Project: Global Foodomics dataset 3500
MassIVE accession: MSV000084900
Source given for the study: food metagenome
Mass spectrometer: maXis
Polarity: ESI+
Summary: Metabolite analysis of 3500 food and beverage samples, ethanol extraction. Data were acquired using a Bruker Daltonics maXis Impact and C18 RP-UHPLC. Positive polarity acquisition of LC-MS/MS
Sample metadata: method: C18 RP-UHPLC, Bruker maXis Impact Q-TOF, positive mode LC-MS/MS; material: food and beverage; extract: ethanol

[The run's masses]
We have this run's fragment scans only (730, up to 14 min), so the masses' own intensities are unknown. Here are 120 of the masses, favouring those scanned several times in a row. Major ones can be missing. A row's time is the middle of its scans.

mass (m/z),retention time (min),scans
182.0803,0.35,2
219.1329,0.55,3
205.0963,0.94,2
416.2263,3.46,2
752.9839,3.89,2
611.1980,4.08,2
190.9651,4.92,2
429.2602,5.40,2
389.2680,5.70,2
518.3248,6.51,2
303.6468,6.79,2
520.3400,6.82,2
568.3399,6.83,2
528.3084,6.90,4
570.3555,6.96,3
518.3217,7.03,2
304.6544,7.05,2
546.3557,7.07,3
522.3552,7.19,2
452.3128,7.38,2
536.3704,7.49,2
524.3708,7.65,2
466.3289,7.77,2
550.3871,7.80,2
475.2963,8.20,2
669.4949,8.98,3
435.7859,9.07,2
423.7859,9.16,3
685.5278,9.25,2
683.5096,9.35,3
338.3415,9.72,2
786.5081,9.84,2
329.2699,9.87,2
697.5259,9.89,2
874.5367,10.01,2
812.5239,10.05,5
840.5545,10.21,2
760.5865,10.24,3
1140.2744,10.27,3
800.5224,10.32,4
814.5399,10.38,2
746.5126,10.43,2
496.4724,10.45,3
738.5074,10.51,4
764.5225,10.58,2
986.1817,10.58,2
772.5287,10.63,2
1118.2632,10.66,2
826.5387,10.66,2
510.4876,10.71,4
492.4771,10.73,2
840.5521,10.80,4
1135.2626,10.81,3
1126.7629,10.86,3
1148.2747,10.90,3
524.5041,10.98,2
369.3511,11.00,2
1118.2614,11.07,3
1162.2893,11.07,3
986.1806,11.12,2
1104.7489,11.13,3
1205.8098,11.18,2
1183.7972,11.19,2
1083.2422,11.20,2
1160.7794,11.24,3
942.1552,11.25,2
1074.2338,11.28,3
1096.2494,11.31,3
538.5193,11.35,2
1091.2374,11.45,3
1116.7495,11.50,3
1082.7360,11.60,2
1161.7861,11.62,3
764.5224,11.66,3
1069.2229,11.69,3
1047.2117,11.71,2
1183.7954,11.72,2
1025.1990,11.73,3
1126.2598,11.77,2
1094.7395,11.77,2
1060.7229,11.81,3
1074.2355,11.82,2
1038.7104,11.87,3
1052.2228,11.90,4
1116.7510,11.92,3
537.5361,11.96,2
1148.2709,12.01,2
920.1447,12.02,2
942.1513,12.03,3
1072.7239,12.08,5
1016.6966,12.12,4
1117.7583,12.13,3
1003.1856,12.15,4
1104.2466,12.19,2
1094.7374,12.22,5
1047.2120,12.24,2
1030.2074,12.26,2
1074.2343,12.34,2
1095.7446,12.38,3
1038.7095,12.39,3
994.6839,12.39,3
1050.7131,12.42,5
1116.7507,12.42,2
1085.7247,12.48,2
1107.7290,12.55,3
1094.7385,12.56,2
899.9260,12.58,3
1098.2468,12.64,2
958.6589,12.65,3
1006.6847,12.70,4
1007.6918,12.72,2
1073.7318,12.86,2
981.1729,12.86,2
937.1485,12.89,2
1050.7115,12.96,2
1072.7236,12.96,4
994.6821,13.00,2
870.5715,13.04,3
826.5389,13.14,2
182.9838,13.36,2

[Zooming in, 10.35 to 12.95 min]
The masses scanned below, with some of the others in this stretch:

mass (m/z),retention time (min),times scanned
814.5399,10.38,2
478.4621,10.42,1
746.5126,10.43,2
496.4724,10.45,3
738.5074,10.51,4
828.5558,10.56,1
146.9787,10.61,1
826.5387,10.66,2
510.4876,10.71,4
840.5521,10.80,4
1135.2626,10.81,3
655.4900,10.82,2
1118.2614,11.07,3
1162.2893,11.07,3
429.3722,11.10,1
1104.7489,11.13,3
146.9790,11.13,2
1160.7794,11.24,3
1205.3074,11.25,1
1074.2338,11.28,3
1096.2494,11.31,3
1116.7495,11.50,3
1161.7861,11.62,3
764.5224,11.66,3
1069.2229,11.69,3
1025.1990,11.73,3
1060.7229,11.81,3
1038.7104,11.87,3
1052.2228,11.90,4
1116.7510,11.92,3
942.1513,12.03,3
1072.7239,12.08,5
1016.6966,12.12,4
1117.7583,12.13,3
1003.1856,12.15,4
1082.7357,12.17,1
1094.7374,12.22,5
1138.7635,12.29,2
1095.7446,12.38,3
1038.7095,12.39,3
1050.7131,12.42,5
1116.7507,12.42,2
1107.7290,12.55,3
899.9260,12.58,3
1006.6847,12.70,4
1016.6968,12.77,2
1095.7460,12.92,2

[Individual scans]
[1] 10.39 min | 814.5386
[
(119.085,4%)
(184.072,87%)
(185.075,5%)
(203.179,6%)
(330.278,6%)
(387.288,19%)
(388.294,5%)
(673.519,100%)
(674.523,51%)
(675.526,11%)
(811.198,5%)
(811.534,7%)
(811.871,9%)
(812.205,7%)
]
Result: The ion is C47H77NO8P+. Estimated probability 0.99. Class: Glycerophospholipids.
Peak assignments:
  674.523 = C41H73NO4P+ loss of C6H4O4
  387.288 = C25H39O3+
  330.278 = C22H36NO+
  203.179 = C15H23+
  184.072 = C5H15NO4P+
  119.085 = C9H11+

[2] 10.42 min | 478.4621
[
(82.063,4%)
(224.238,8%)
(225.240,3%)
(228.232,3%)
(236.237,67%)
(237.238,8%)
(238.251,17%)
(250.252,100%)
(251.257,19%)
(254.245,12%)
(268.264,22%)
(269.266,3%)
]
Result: Tentatively the lipid Cer 31:1;O2 (C31H61NO3, [M+H-H2O]+). Estimated probability 0.66.
Peak assignments:
  254.245 = C16H32NO+
  250.252 = C17H32N+
  238.251 = C16H32N+
  236.237 = C16H30N+

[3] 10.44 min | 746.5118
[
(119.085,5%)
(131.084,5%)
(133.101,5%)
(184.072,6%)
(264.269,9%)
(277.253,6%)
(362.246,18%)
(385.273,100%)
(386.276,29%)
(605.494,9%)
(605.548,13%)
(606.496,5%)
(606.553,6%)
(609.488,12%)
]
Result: Ion formula probably C43H73NO7P+. Estimated probability 0.87. Class: Glycerophospholipids.
Peak assignments:
  606.496 = C37H69NO3P+ loss of C6H4O4
  362.246 = C25H32NO+
  184.072 = C5H15NO4P+
  133.101 = C10H13+
  131.084 = C10H11+
  119.085 = C9H11+

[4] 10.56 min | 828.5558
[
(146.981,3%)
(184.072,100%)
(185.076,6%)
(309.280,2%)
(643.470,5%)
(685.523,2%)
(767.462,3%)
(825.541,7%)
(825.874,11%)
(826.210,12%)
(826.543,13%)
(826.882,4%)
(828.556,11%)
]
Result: Probably PC 40:9, C48H78NO8P, as [M+H]+. This scan alone may not settle the call. Estimated probability 0.89.
Peak assignments:
  828.556 = C48H79NO8P+ precursor
  643.470 = C43H63O4+
  184.072 = C5H15NO4P+

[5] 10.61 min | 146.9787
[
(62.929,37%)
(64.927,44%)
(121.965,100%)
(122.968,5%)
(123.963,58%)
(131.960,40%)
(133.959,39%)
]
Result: Likely inorganic or metal-containing ion. Estimated probability 0.80.

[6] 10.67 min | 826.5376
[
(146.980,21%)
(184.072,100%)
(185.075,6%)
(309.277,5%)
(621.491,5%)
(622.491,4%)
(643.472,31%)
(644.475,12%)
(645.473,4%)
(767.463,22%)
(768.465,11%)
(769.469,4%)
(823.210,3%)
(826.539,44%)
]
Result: Ion formula probably C46H78NNaO8P+. Another ion of the same compound would help confirm this. Estimated probability 0.83.
Peak assignments:
  826.539 = C46H78NNaO8P+ precursor
  621.491 = C36H71NaO4P+
  146.980 = C2H5NaO4P+

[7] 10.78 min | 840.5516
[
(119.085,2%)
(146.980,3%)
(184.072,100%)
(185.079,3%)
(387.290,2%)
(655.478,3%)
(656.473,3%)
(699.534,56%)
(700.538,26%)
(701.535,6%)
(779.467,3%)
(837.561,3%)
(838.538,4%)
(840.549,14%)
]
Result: The ion is C49H79NO8P+. Estimated probability 0.97. Class: Glycerophospholipids. This scan alone may not settle the call.
Peak assignments:
  840.549 = C49H79NO8P+ precursor
  184.072 = C5H15NO4P+

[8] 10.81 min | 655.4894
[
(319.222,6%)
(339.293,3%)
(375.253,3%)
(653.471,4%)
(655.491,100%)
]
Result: Ion formula probably C39H68NaO6+. This scan alone may not settle the call.

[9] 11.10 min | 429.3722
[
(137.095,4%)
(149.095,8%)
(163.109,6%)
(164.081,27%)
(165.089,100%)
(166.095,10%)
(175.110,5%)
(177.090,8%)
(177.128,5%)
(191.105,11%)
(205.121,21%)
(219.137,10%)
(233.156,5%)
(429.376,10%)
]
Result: Ion C29H49O2+, likely [M+H]+ of C29H48O2; structure open. Estimated probability 0.73. Class: Prenol lipids.
Peak assignments:
  219.137 = C14H19O2+
  205.121 = C13H17O2+
  191.105 = C12H15O2+
  177.090 = C11H13O2+
  175.110 = C12H15O+
  165.089 = C10H13O2+
  164.081 = C10H12O2+•
  149.095 = C10H13O+
  137.095 = C9H13O+

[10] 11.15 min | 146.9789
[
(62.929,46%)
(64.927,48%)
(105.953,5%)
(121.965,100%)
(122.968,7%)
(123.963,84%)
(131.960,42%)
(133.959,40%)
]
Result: Likely inorganic or metal-containing ion. Estimated probability 0.80.

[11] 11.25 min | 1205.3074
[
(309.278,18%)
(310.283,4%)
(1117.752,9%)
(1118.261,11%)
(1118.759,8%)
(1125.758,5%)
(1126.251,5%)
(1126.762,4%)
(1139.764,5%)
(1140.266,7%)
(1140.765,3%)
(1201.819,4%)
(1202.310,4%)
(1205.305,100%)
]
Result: No annotation.

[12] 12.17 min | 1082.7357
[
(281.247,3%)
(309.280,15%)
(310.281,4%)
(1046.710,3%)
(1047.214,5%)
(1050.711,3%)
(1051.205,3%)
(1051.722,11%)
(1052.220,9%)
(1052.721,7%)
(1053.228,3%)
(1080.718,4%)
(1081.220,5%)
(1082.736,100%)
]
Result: Precursor loses CH2O to 1052.721, 2 H2O to 1046.710.

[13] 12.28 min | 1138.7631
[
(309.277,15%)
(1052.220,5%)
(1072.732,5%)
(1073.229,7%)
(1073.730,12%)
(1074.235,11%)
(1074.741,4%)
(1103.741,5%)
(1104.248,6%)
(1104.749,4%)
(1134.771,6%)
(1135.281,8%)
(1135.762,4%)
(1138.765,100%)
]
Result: Precursor loses CH2O2 + H2O to 1074.741.

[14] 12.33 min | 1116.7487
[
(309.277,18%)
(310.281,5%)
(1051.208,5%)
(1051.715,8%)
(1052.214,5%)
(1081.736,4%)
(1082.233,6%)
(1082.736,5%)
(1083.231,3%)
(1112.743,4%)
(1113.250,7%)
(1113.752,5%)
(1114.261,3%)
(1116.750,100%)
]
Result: No confident match or formula.

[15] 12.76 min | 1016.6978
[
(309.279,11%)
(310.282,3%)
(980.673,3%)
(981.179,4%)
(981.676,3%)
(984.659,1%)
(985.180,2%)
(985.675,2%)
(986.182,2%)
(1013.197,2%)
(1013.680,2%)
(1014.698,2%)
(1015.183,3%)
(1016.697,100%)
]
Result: Precursor loses 2 H2O to 980.673.

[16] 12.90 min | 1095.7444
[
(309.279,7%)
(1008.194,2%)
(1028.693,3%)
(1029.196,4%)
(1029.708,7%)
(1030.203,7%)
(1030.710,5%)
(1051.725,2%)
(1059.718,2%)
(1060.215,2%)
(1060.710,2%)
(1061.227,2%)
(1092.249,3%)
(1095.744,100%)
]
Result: Precursor loses 2 H2O to 1059.718.

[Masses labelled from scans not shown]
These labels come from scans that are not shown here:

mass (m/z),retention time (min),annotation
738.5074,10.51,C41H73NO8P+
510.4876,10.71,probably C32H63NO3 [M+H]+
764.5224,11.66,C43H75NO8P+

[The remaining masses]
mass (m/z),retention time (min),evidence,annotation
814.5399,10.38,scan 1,C47H77NO8P+
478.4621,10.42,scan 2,"tentatively Cer 31:1;O2, C31H61NO3 [M+H-H2O]+"
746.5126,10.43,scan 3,tentatively C43H73NO7P+
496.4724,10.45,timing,probably [M+H]+ of the molecule that gives 478.4621 (tentatively Cer 31:1;O2)
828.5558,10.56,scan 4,"likely PC 40:9, C48H78NO8P [M+H]+"
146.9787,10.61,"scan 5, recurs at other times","probably an inorganic or metal-containing ion (perhaps background, or a peak's tail)"
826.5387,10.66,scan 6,tentatively C46H78NNaO8P+
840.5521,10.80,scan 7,probably C49H79NO8P+
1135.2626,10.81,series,"likely a PEG-type polymer or detergent, one of a series with steps of C2H4O"
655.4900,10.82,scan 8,tentatively C39H68NaO6+
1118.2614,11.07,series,"likely a PEG-type polymer or detergent, one of a series with steps of C2H4O"
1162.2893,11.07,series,"likely a PEG-type polymer or detergent, one of a series with steps of C2H4O"
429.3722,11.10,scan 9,probably C29H48O2 [M+H]+
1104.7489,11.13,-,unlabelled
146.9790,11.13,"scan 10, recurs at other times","probably an inorganic or metal-containing ion (perhaps background, or a peak's tail)"
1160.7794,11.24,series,"likely a PEG-type polymer or detergent, one of a series with steps of C2H4O"
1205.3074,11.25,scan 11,unlabelled
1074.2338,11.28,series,"likely a PEG-type polymer or detergent, one of a series with steps of C2H4O"
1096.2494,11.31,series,"likely a PEG-type polymer or detergent, one of a series with steps of C2H4O"
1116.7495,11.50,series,"likely a PEG-type polymer or detergent, one of a series with steps of C2H4O"
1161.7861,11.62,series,"likely a PEG-type polymer or detergent, one of a series with steps of C2H4O"
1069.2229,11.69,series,"likely a PEG-type polymer or detergent, one of a series with steps of C2H4O"
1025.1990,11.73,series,"likely a PEG-type polymer or detergent, one of a series with steps of C2H4O"
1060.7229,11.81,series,"likely a PEG-type polymer or detergent, one of a series with steps of C2H4O"
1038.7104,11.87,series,"likely a PEG-type polymer or detergent, one of a series with steps of C2H4O"
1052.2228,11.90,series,"likely a PEG-type polymer or detergent, one of a series with steps of C2H4O"
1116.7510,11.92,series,"likely a PEG-type polymer or detergent, one of a series with steps of C2H4O"
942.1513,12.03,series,"likely a PEG-type polymer or detergent, one of a series with steps of C2H4O"
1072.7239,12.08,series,"likely a PEG-type polymer or detergent, one of a series with steps of C2H4O"
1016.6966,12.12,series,"likely a PEG-type polymer or detergent, one of a series with steps of C2H4O"
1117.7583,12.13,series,"likely a PEG-type polymer or detergent, one of a series with steps of C2H4O"
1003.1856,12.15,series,"likely a PEG-type polymer or detergent, one of a series with steps of C2H4O"
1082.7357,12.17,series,"likely a PEG-type polymer or detergent, one of a series with steps of C2H4O"
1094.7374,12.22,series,"likely a PEG-type polymer or detergent, one of a series with steps of C2H4O"
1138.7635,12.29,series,"likely a PEG-type polymer or detergent, one of a series with steps of C2H4O"
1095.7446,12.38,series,"likely a PEG-type polymer or detergent, one of a series with steps of C2H4O"
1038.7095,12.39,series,"likely a PEG-type polymer or detergent, one of a series with steps of C2H4O"
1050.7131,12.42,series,"likely a PEG-type polymer or detergent, one of a series with steps of C2H4O"
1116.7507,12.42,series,"likely a PEG-type polymer or detergent, one of a series with steps of C2H4O"
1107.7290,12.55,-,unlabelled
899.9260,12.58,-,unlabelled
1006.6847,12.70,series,"likely a PEG-type polymer or detergent, one of a series with steps of C2H4O"
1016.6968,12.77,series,"likely a PEG-type polymer or detergent, one of a series with steps of C2H4O"
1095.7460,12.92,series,"likely a PEG-type polymer or detergent, one of a series with steps of C2H4O"

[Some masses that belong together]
- At 10.42 min, 2 masses probably come from one molecule, tentatively Cer 31:1;O2 (C31H61NO3): 478.4621 [M+H-H2O]+ and 496.4724 [M+H]+.